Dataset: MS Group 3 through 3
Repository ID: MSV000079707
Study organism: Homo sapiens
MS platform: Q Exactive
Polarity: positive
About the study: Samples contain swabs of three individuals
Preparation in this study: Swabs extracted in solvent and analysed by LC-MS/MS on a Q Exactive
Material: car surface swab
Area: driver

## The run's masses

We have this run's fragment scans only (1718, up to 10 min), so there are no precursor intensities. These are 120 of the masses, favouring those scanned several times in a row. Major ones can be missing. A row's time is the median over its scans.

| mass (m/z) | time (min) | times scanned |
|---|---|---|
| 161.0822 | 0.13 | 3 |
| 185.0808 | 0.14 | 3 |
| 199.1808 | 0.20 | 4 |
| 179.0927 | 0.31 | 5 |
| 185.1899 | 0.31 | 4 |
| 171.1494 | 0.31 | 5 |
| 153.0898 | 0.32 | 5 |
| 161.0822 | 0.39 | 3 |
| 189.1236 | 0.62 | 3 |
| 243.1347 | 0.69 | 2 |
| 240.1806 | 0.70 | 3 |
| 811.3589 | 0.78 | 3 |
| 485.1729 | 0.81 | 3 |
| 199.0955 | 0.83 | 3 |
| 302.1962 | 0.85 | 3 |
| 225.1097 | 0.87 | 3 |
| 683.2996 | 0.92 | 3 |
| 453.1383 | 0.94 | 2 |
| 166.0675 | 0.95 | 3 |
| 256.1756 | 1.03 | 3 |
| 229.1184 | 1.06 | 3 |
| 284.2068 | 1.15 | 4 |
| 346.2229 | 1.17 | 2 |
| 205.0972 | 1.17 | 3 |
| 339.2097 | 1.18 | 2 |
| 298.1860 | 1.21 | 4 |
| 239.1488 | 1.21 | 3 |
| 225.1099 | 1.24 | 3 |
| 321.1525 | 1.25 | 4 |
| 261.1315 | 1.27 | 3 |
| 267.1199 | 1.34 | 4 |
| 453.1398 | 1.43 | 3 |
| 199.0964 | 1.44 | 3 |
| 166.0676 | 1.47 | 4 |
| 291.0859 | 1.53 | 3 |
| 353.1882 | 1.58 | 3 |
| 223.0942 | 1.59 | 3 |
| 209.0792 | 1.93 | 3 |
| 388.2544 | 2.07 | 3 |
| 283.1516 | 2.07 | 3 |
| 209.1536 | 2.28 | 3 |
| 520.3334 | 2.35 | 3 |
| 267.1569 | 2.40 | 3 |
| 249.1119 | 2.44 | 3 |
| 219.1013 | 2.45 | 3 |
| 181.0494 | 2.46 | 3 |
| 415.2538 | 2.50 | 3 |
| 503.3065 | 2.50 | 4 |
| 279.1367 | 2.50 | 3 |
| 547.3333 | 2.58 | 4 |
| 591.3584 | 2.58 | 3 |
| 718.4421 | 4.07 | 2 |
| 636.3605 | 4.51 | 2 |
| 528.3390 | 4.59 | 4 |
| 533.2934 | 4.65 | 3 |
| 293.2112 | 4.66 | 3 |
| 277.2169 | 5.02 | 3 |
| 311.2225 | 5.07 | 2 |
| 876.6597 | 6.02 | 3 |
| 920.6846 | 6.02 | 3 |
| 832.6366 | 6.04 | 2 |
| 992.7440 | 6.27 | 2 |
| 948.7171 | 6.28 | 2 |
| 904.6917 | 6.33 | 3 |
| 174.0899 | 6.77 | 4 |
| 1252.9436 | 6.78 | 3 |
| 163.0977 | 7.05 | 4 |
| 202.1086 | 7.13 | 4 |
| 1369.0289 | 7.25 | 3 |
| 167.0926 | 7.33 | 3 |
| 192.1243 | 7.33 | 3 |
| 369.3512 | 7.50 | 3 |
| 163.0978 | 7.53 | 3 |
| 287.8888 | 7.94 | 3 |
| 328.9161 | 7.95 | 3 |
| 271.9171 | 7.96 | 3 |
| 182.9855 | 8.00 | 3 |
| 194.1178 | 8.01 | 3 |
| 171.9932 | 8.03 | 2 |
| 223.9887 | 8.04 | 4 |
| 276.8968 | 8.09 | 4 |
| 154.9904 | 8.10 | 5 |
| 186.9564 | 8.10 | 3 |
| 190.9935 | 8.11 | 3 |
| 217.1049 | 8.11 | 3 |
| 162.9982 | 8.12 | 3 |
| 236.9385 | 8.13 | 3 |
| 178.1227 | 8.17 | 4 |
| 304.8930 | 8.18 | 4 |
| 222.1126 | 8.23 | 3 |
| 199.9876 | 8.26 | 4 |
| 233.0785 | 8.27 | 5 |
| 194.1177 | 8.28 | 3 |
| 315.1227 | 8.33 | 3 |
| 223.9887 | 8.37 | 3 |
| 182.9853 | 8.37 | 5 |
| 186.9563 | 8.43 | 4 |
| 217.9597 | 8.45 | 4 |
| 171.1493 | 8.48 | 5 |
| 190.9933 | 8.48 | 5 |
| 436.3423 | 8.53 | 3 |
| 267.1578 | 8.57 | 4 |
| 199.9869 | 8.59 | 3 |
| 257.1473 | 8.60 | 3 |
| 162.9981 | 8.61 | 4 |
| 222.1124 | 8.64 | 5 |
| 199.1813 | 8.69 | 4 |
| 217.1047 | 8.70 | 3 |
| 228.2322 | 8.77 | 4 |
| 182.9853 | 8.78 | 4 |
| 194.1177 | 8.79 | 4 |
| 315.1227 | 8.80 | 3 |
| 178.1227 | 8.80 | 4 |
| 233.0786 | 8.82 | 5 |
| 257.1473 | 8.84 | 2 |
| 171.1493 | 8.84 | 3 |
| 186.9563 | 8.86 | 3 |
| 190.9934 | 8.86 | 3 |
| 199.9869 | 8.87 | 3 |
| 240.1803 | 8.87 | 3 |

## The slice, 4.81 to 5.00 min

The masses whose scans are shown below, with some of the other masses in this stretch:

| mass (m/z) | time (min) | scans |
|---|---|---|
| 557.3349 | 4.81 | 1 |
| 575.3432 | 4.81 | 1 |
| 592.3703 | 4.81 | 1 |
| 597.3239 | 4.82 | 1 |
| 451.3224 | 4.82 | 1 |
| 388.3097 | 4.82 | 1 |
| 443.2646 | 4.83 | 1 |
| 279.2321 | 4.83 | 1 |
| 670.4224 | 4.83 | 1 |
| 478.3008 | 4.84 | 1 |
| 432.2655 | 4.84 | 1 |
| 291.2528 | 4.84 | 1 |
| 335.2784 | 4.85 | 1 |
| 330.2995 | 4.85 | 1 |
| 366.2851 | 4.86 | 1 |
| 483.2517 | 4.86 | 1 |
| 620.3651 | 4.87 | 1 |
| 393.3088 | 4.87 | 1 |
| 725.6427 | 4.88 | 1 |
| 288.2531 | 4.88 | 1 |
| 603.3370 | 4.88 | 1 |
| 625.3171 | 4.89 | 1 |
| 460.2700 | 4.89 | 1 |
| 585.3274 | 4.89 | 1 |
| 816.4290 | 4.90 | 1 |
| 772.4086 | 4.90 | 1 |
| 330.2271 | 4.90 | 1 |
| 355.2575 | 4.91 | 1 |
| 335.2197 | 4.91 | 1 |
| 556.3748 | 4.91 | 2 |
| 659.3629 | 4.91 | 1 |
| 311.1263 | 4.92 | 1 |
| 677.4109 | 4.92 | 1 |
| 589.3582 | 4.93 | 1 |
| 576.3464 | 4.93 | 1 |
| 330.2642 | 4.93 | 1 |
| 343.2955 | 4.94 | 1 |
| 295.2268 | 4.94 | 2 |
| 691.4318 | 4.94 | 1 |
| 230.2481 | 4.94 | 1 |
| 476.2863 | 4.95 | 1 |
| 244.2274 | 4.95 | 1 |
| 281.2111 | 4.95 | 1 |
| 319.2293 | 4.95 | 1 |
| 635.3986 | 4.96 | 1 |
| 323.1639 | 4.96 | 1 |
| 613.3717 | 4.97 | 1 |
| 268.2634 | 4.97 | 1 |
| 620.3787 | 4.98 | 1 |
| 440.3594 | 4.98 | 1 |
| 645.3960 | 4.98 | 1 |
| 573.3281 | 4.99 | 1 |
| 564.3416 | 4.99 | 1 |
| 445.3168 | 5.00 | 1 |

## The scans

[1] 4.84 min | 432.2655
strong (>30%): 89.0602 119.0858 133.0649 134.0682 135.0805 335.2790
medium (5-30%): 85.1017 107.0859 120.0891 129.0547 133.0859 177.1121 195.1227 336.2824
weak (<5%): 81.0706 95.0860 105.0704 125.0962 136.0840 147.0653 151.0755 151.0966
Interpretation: Low-mass fragments fit 135.0805 C9H11O+, 129.0547 C6H9O3+, 119.0858 C9H11+, 107.0859 C8H11+, 89.0602 C4H9O2+, 85.1017 C6H13+.

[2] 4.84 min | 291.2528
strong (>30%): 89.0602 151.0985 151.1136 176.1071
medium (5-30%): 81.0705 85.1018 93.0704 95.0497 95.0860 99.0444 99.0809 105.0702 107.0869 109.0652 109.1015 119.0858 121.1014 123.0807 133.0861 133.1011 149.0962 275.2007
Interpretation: Best ion formula, uncertain: C16H35O4+. Confidence 0.59.
Peak formulas, by exact mass: 123.0807 C8H11O+; 121.1014 C9H13+; 119.0858 C9H11+; 109.1015 C8H13+; 109.0652 C7H9O+; 105.0702 C8H9+; 99.0809 C6H11O+; 99.0444 C5H7O2+; 95.0860 C7H11+; 95.0497 C6H7O+; 93.0704 C7H9+; 85.1018 C6H13+; 81.0705 C6H9+
Ranked candidates for C16H34O4 [M+H]+: 2-[2-(2-decoxyethoxy)ethoxy]ethanol, CCCCCCCCCCOCCOCCOCCO: 21%; 2-[2-[2-(7-methylnonoxy)ethoxy]ethoxy]ethanol, CCC(C)CCCCCCOCCOCCOCCO: 7%; 2-[2-[2-(3-methylnonoxy)ethoxy]ethoxy]ethanol, CCCCCCC(C)CCOCCOCCOCCO: 5%; not listed: 67%

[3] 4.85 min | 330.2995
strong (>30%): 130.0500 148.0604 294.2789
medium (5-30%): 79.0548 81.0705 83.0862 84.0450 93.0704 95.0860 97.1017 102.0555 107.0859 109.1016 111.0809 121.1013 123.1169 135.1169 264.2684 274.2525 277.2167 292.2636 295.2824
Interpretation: C19H40NO3+; most likely C19H39NO3 as [M+H]+. No structure assigned. Confidence 0.88.
Peak formulas, by exact mass: 294.2789 C19H36NO+; 264.2684 C18H34N+; 135.1169 C10H15+; 123.1169 C9H15+; 121.1013 C9H13+; 111.0809 C7H11O+; 109.1016 C8H13+; 107.0859 C8H11+; 102.0555 C4H8NO2+; 97.1017 C7H13+; 95.0860 C7H11+; 93.0704 C7H9+; 84.0450 C4H6NO+; 83.0862 C6H11+; 81.0705 C6H9+; 79.0548 C6H7+
Ranked candidates for C19H39NO3 [M+H]+: Penaresidin A, CCC(C)C(O)CCCCCCCCCCC1NC(CO)C1O: 5%; CCC(C)CC(O)CCCCCCCCCC1NC(CO)C1O: 3%; not listed: 92%

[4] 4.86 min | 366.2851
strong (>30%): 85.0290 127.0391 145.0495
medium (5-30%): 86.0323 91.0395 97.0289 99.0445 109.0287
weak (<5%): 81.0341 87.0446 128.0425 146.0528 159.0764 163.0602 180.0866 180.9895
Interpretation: Tentatively Lauryl glucoside, CCCCCCCCCCCCOC1OC(CO)C(O)C(O)C1O or a related isomer (C18H36O6, [M+NH4]+). Confidence 0.51.
Peak formulas, by exact mass: 163.0602 C6H11O5+; 145.0495 C6H9O4+; 127.0391 C6H7O3+; 109.0287 C6H5O2+; 99.0445 C5H7O2+; 97.0289 C5H5O2+; 91.0395 C3H7O3+; 85.0290 C4H5O2+
Ranked candidates for C18H36O6 [M+NH4]+: Lauryl glucoside, CCCCCCCCCCCCOC1OC(CO)C(O)C(O)C1O: 34%; 2-dodecan-2-yloxy-6-(hydroxymethyl)oxane-3,4,5-triol, CCCCCCCCCCC(C)OC1OC(CO)C(O)C(O)C1O: 4%; not listed: 62%

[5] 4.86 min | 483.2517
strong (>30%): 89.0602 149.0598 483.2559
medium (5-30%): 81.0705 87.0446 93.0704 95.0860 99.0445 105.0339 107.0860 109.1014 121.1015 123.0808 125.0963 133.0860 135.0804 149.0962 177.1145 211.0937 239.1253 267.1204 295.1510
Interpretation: Low-mass fragments fit 125.0963 C8H13O+, 123.0808 C8H11O+, 121.1015 C9H13+, 109.1014 C8H13+, 107.0860 C8H11+, 99.0445 C5H7O2+, 95.0860 C7H11+, 93.0704 C7H9+, 89.0602 C4H9O2+, 87.0446 C4H7O2+, 81.0705 C6H9+.

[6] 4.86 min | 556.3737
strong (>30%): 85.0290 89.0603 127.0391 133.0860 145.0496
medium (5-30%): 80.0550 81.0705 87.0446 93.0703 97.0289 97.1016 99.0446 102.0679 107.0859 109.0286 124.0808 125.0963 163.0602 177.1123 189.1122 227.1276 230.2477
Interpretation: Low-mass fragments fit 127.0391 C6H7O3+, 125.0963 C8H13O+, 109.0286 C6H5O2+, 107.0859 C8H11+, 99.0446 C5H7O2+, 97.1016 C7H13+, 97.0289 C5H5O2+, 93.0703 C7H9+, 89.0603 C4H9O2+, 87.0446 C4H7O2+, 85.0290 C4H5O2+, 81.0705 C6H9+.

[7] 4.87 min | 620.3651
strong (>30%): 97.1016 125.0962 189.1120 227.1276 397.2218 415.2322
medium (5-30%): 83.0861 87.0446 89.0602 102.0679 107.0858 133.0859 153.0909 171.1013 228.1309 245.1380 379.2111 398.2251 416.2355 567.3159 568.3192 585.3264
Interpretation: Best ion formula, uncertain: C30H54NO12+.
Peak formulas, by exact mass: 585.3264 C30H49O11+; 567.3159 C30H47O10+; 415.2322 C21H35O8+; 397.2218 C21H33O7+; 245.1380 C12H21O5+; 227.1276 C12H19O4+; 189.1120 C9H17O4+; 171.1013 C9H15O3+; 153.0909 C9H13O2+; 125.0962 C8H13O+; 107.0858 C8H11+; 97.1016 C7H13+; 89.0602 C4H9O2+; 87.0446 C4H7O2+; 83.0861 C6H11+

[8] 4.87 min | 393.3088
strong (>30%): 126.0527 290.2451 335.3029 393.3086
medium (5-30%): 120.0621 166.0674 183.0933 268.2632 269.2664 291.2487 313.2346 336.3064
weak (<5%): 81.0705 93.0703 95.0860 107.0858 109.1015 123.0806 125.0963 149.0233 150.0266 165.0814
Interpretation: Tentatively Myristamidopropyl betaine, CCCCCCCCCCCCCC(=O)NCCC[N+](C)(C)CC(=O)[O-] or a related isomer (C21H42N2O3, [M+Na]+). This scan alone may not settle the call. Confidence 0.69.
Peak formulas, by exact mass: 393.3086 precursor; 335.3029 C19H40N2NaO+; 290.2451 C17H33NNaO+; 268.2632 C17H34NO+; 126.0527 C4H9NNaO2+; 125.0963 C8H13O+; 123.0806 C8H11O+; 109.1015 C8H13+; 107.0858 C8H11+; 95.0860 C7H11+; 93.0703 C7H9+; 81.0705 C6H9+

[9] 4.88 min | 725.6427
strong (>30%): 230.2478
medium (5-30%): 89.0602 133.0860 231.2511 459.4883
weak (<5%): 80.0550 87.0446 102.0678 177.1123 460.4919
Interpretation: Low-mass fragments fit 89.0602 C4H9O2+. Formula candidates: C43H85N2O6+, score 0.13.

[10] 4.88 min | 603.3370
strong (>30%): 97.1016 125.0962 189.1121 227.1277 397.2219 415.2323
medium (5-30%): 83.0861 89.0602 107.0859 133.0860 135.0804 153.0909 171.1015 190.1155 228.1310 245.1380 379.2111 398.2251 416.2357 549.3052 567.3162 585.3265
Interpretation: Best ion formula, uncertain: C30H51O12+.
Peak formulas, by exact mass: 585.3265 C30H49O11+; 567.3162 C30H47O10+; 549.3052 C30H45O9+; 415.2323 C21H35O8+; 397.2219 C21H33O7+; 379.2111 C21H31O6+; 245.1380 C12H21O5+; 227.1277 C12H19O4+; 189.1121 C9H17O4+; 171.1015 C9H15O3+; 153.0909 C9H13O2+; 135.0804 C9H11O+; 125.0962 C8H13O+; 107.0859 C8H11+; 97.1016 C7H13+; 89.0602 C4H9O2+; 83.0861 C6H11+

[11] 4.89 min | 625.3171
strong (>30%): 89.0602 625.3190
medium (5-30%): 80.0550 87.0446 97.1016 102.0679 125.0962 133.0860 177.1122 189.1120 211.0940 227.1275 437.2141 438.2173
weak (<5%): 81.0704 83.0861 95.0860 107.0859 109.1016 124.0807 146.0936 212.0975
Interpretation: Best ion formula, uncertain: C30H50NaO12+.
Peak formulas, by exact mass: 625.3190 precursor; 437.2141 C21H34NaO8+; 227.1275 C12H19O4+; 211.0940 C9H16NaO4+; 189.1120 C9H17O4+; 125.0962 C8H13O+; 109.1016 C8H13+; 107.0859 C8H11+; 97.1016 C7H13+; 95.0860 C7H11+; 89.0602 C4H9O2+; 87.0446 C4H7O2+; 83.0861 C6H11+; 81.0704 C6H9+

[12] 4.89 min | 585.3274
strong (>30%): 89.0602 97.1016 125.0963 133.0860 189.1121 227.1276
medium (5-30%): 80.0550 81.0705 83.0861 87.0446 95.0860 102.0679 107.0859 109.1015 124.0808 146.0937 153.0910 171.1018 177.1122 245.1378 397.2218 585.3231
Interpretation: Best ion formula, uncertain: C30H49O11+.
Peak formulas, by exact mass: 585.3231 precursor; 397.2218 C21H33O7+; 245.1378 C12H21O5+; 227.1276 C12H19O4+; 189.1121 C9H17O4+; 171.1018 C9H15O3+; 153.0910 C9H13O2+; 125.0963 C8H13O+; 109.1015 C8H13+; 107.0859 C8H11+; 97.1016 C7H13+; 95.0860 C7H11+; 89.0602 C4H9O2+; 87.0446 C4H7O2+; 83.0861 C6H11+; 81.0705 C6H9+

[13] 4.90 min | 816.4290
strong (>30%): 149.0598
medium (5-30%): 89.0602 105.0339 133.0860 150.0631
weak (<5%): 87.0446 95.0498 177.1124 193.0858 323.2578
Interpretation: Low-mass fragments fit 89.0602 C4H9O2+.

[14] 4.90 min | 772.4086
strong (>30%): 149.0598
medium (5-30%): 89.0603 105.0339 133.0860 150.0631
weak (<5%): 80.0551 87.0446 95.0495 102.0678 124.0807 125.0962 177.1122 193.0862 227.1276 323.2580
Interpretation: Low-mass fragments fit 89.0603 C4H9O2+.

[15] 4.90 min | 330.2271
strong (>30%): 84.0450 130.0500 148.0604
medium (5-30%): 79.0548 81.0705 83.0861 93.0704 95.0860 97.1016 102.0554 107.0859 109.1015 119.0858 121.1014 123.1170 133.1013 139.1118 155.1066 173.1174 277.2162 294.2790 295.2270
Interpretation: [M+H]+ of C17H31NO5; probably glutamate dodecanoic acid, CCCCCCCCCCCC(=O)NC(CCC(=O)O)C(=O)O or a near isomer. Confidence 0.76.
Peak formulas, by exact mass: 173.1174 C9H17O3+; 155.1066 C9H15O2+; 148.0604 C5H10NO4+; 139.1118 C9H15O+; 130.0500 C5H8NO3+; 123.1170 C9H15+; 121.1014 C9H13+; 119.0858 C9H11+; 109.1015 C8H13+; 107.0859 C8H11+; 102.0554 C4H8NO2+; 97.1016 C7H13+; 95.0860 C7H11+; 93.0704 C7H9+; 84.0450 C4H6NO+; 83.0861 C6H11+; 81.0705 C6H9+; 79.0548 C6H7+

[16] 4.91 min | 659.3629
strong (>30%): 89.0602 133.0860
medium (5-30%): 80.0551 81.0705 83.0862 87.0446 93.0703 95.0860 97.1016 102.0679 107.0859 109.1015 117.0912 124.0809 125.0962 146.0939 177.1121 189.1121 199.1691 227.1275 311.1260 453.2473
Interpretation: Best ion formula, uncertain: C31H56NaO13+. The call may need more than this one scan. Confidence 0.66.
Peak formulas, by exact mass: 453.2473 C22H38NaO8+; 227.1275 C12H19O4+; 199.1691 C12H23O2+; 189.1121 C9H17O4+; 125.0962 C8H13O+; 117.0912 C6H13O2+; 109.1015 C8H13+; 107.0859 C8H11+; 97.1016 C7H13+; 95.0860 C7H11+; 93.0703 C7H9+; 89.0602 C4H9O2+; 87.0446 C4H7O2+; 83.0862 C6H11+; 81.0705 C6H9+

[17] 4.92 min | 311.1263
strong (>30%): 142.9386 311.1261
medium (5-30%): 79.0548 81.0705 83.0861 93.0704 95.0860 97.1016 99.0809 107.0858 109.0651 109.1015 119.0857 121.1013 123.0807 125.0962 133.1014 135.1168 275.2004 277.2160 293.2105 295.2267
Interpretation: Low-mass fragments fit 135.1168 C10H15+, 125.0962 C8H13O+, 123.0807 C8H11O+, 121.1013 C9H13+, 119.0857 C9H11+, 109.1015 C8H13+, 109.0651 C7H9O+, 107.0858 C8H11+, 99.0809 C6H11O+, 97.1016 C7H13+, 95.0860 C7H11+, 93.0704 C7H9+, 83.0861 C6H11+, 81.0705 C6H9+, 79.0548 C6H7+.

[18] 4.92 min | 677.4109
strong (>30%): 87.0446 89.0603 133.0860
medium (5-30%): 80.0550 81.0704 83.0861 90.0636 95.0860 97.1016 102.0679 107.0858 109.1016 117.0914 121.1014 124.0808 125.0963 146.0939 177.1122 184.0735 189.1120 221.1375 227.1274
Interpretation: Low-mass fragments fit 125.0963 C8H13O+, 121.1014 C9H13+, 117.0914 C6H13O2+, 109.1016 C8H13+, 107.0858 C8H11+, 97.1016 C7H13+, 95.0860 C7H11+, 89.0603 C4H9O2+, 87.0446 C4H7O2+, 83.0861 C6H11+, 81.0704 C6H9+. Formula candidates: C34H61O13+, score 0.48.

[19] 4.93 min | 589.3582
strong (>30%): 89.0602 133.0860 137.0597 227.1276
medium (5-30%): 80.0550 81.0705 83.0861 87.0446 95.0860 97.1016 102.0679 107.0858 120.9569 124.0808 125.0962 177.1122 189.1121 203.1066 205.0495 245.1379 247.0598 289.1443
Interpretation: Formula candidates: C30H53O11+, score 0.70. If right, neutral C30H52O11, [M+H]+. Under C30H53O11+: fragments: 289.1443 C17H21O4+, 247.0598 C13H11O5+, 245.1379 C12H21O5+, 227.1276 C12H19O4+, 205.0495 C11H9O4+, 203.1066 C13H15O2+, 189.1121 C9H17O4+, 137.0597 C8H9O2+, 125.0962 C8H13O+, 107.0858 C8H11+, 97.1016 C7H13+, 95.0860 C7H11+, 89.0602 C4H9O2+, 87.0446 C4H7O2+, 83.0861 C6H11+, 81.0705 C6H9+.

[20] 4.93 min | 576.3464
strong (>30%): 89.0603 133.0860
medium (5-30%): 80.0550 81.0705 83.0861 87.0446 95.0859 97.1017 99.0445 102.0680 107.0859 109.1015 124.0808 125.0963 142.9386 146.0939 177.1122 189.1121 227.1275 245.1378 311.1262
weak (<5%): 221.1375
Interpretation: C29H51O11+; most likely C29H50O11 as [M+H]+. No structure assigned. What was isolated is the M+1 isotope of that ion. Confidence 0.77.

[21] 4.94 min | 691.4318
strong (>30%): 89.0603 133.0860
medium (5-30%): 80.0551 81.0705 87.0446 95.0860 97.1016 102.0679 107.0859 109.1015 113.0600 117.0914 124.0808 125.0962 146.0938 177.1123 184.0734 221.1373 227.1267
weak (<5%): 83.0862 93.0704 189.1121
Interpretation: Low-mass fragments fit 125.0962 C8H13O+, 117.0914 C6H13O2+, 113.0600 C6H9O2+, 109.1015 C8H13+, 107.0859 C8H11+, 97.1016 C7H13+, 95.0860 C7H11+, 89.0603 C4H9O2+, 87.0446 C4H7O2+, 81.0705 C6H9+.

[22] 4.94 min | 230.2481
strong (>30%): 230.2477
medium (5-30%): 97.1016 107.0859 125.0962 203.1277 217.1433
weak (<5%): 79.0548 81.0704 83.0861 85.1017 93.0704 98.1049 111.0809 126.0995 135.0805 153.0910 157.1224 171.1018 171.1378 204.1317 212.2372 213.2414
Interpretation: Ion formula C14H32NO+; adduct and structure open.

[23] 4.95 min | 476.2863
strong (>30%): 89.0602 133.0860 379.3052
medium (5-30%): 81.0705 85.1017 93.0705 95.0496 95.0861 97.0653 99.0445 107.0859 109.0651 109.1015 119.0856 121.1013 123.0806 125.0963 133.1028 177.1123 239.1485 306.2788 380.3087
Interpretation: Best ion formula, uncertain: C20H46NO9S+. Confidence 0.56.
Peak formulas, by exact mass: 379.3052 C20H43O6+; 239.1485 C10H23O6+; 125.0963 C8H13O+; 123.0806 C8H11O+; 121.1013 C9H13+; 119.0856 C9H11+; 109.1015 C8H13+; 109.0651 C7H9O+; 107.0859 C8H11+; 99.0445 C5H7O2+; 97.0653 C6H9O+; 95.0861 C7H11+; 95.0496 C6H7O+; 93.0705 C7H9+; 89.0602 C4H9O2+; 85.1017 C6H13+; 81.0705 C6H9+
Ranked candidates for C20H42O9S [M+NH4]+: CCCCCCCCCCOCCOCCOCCOCCOCCOS(=O)(=O)O: 39%; not listed: 61%

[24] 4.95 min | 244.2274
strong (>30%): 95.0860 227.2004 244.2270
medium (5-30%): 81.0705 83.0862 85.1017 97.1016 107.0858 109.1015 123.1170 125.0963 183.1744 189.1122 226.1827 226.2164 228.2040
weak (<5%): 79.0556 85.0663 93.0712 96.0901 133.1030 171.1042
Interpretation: Tentatively N-lauroylethanolamine, CCCCCCCCCCCC(=O)NCCO or a related isomer (C14H29NO2, [M+H]+). Confidence 0.51. Class: Organonitrogen compounds.
Peak formulas, by exact mass: 244.2270 precursor; 227.2004 C14H27O2+; 226.2164 C14H28NO+; 183.1744 C12H23O+; 125.0963 C8H13O+; 123.1170 C9H15+; 109.1015 C8H13+; 107.0858 C8H11+; 97.1016 C7H13+; 95.0860 C7H11+; 85.1017 C6H13+; 83.0862 C6H11+; 81.0705 C6H9+

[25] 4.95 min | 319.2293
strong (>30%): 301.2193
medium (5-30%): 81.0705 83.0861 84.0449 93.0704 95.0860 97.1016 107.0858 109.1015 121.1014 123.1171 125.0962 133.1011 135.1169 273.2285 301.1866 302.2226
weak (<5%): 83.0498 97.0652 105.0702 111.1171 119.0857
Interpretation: Mass differences fit H2O to 301.2193. Formula candidates: C17H35O3S+, score 0.82. If right, neutral C17H34O3S, [M+H]+. Under C17H35O3S+: peaks explained: 301.2193 C17H33O2S+, 135.1169 C10H15+, 125.0962 C8H13O+, 123.1171 C9H15+, 121.1014 C9H13+, 111.1171 C8H15+, 109.1015 C8H13+, 107.0858 C8H11+, 105.0702 C8H9+, 97.1016 C7H13+, 97.0652 C6H9O+, 95.0860 C7H11+, 93.0704 C7H9+, 83.0861 C6H11+, 81.0705 C6H9+.

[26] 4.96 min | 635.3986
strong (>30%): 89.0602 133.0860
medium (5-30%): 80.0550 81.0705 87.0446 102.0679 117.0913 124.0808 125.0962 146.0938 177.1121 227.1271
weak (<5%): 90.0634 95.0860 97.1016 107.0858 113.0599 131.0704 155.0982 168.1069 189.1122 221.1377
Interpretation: Low-mass fragments fit 125.0962 C8H13O+, 117.0913 C6H13O2+, 89.0602 C4H9O2+, 87.0446 C4H7O2+, 81.0705 C6H9+. Formula candidates: C32H59O12+, score 0.46.

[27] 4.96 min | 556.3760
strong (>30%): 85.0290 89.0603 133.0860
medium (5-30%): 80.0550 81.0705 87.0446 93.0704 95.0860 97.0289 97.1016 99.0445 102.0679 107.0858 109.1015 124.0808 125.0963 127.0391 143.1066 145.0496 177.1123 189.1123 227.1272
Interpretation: Formula candidates: C30H55NO6P+, score 0.55. If right, neutral C30H54NO6P, [M+H]+. Under C30H55NO6P+: assigned product ions: 143.1066 C8H15O2+, 127.0391 C6H7O3+, 125.0963 C8H13O+, 109.1015 C8H13+, 107.0858 C8H11+, 99.0445 C5H7O2+, 97.1016 C7H13+, 97.0289 C5H5O2+, 95.0860 C7H11+, 93.0704 C7H9+, 87.0446 C4H7O2+, 85.0290 C4H5O2+, 81.0705 C6H9+.

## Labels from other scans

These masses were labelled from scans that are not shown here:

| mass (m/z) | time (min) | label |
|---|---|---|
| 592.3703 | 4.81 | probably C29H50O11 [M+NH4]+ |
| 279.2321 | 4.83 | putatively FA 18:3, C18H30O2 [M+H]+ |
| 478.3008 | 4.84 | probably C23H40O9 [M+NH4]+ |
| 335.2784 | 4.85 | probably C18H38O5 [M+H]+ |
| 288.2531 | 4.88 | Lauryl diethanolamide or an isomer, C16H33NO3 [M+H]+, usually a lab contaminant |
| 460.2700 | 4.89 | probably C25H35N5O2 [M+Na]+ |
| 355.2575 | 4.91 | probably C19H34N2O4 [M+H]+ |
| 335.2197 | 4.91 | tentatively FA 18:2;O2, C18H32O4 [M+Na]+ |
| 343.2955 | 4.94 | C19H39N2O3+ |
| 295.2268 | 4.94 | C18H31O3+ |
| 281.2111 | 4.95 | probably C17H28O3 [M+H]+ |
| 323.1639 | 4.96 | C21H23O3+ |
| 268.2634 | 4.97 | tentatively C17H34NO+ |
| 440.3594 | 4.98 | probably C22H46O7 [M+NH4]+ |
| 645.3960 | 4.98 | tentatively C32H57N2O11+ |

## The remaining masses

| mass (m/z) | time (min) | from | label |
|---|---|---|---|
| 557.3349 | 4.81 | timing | probably [M+H-H2O]+ of the molecule that gives 592.3703 (C29H50O11) |
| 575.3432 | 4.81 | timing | probably [M+H]+ of the molecule that gives 592.3703 (C29H50O11) |
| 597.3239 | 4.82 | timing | probably [M+Na]+ of the molecule that gives 592.3703 (C29H50O11) |
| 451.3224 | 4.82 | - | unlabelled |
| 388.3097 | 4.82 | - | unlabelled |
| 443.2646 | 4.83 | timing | probably [M+H-H2O]+ of the molecule that gives 478.3008 (C23H40O9) |
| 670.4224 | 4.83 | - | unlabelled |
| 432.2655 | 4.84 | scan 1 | unlabelled |
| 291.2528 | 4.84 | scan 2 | tentatively C16H35O4+ |
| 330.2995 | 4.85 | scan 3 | probably C19H39NO3 [M+H]+ |
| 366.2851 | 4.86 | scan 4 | tentatively Lauryl glucoside or an isomer, C18H36O6 [M+NH4]+, usually a lab contaminant |
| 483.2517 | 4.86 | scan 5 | unlabelled |
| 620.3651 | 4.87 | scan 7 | tentatively C30H54NO12+ |
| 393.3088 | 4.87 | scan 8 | tentatively Myristamidopropyl betaine or an isomer, C21H42N2O3 [M+Na]+, usually a lab contaminant |
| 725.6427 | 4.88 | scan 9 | unlabelled |
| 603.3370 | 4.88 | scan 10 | tentatively C30H51O12+ |
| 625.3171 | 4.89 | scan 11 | tentatively C30H50NaO12+ |
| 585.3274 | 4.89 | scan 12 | tentatively C30H49O11+ |
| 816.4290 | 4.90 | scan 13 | unlabelled |
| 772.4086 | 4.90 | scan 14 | unlabelled |
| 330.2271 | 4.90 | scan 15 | likely glutamate dodecanoic acid or an isomer, C17H31NO5 [M+H]+ |
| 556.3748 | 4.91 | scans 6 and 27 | unlabelled |
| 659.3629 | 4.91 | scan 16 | tentatively C31H56NaO13+ |
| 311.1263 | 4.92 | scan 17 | unlabelled |
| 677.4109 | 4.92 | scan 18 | unlabelled |
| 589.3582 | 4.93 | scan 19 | unlabelled |
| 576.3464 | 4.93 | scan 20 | perhaps an isotope peak of C29H51O11+ |
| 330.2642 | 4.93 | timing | probably [M+NH4]+ of the molecule that gives 335.2197 (tentatively FA 18:2;O2) |
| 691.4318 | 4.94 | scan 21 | unlabelled |
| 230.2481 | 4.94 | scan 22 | probably C14H32NO+ |
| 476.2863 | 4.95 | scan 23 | tentatively C20H46NO9S+ |
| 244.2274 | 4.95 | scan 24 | tentatively N-lauroylethanolamine or an isomer, C14H29NO2 [M+H]+ |
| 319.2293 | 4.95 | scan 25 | unlabelled |
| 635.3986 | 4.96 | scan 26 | unlabelled |
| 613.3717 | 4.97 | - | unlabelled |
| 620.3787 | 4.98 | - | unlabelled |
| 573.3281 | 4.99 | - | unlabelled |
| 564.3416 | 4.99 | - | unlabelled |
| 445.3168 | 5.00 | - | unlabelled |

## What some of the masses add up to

- At 4.81 min, 4 masses probably come from one molecule, C29H50O11: 592.3703 [M+NH4]+, 575.3432 [M+H]+, 597.3239 [M+Na]+ and 557.3349 [M+H-H2O]+.
- At 4.84 min, 2 masses probably come from one molecule, C23H40O9: 478.3008 [M+NH4]+ and 443.2646 [M+H-H2O]+.
- At 4.91 min, 2 masses probably come from one molecule, tentatively FA 18:2;O2 (C18H32O4): 335.2197 [M+Na]+ and 330.2642 [M+NH4]+.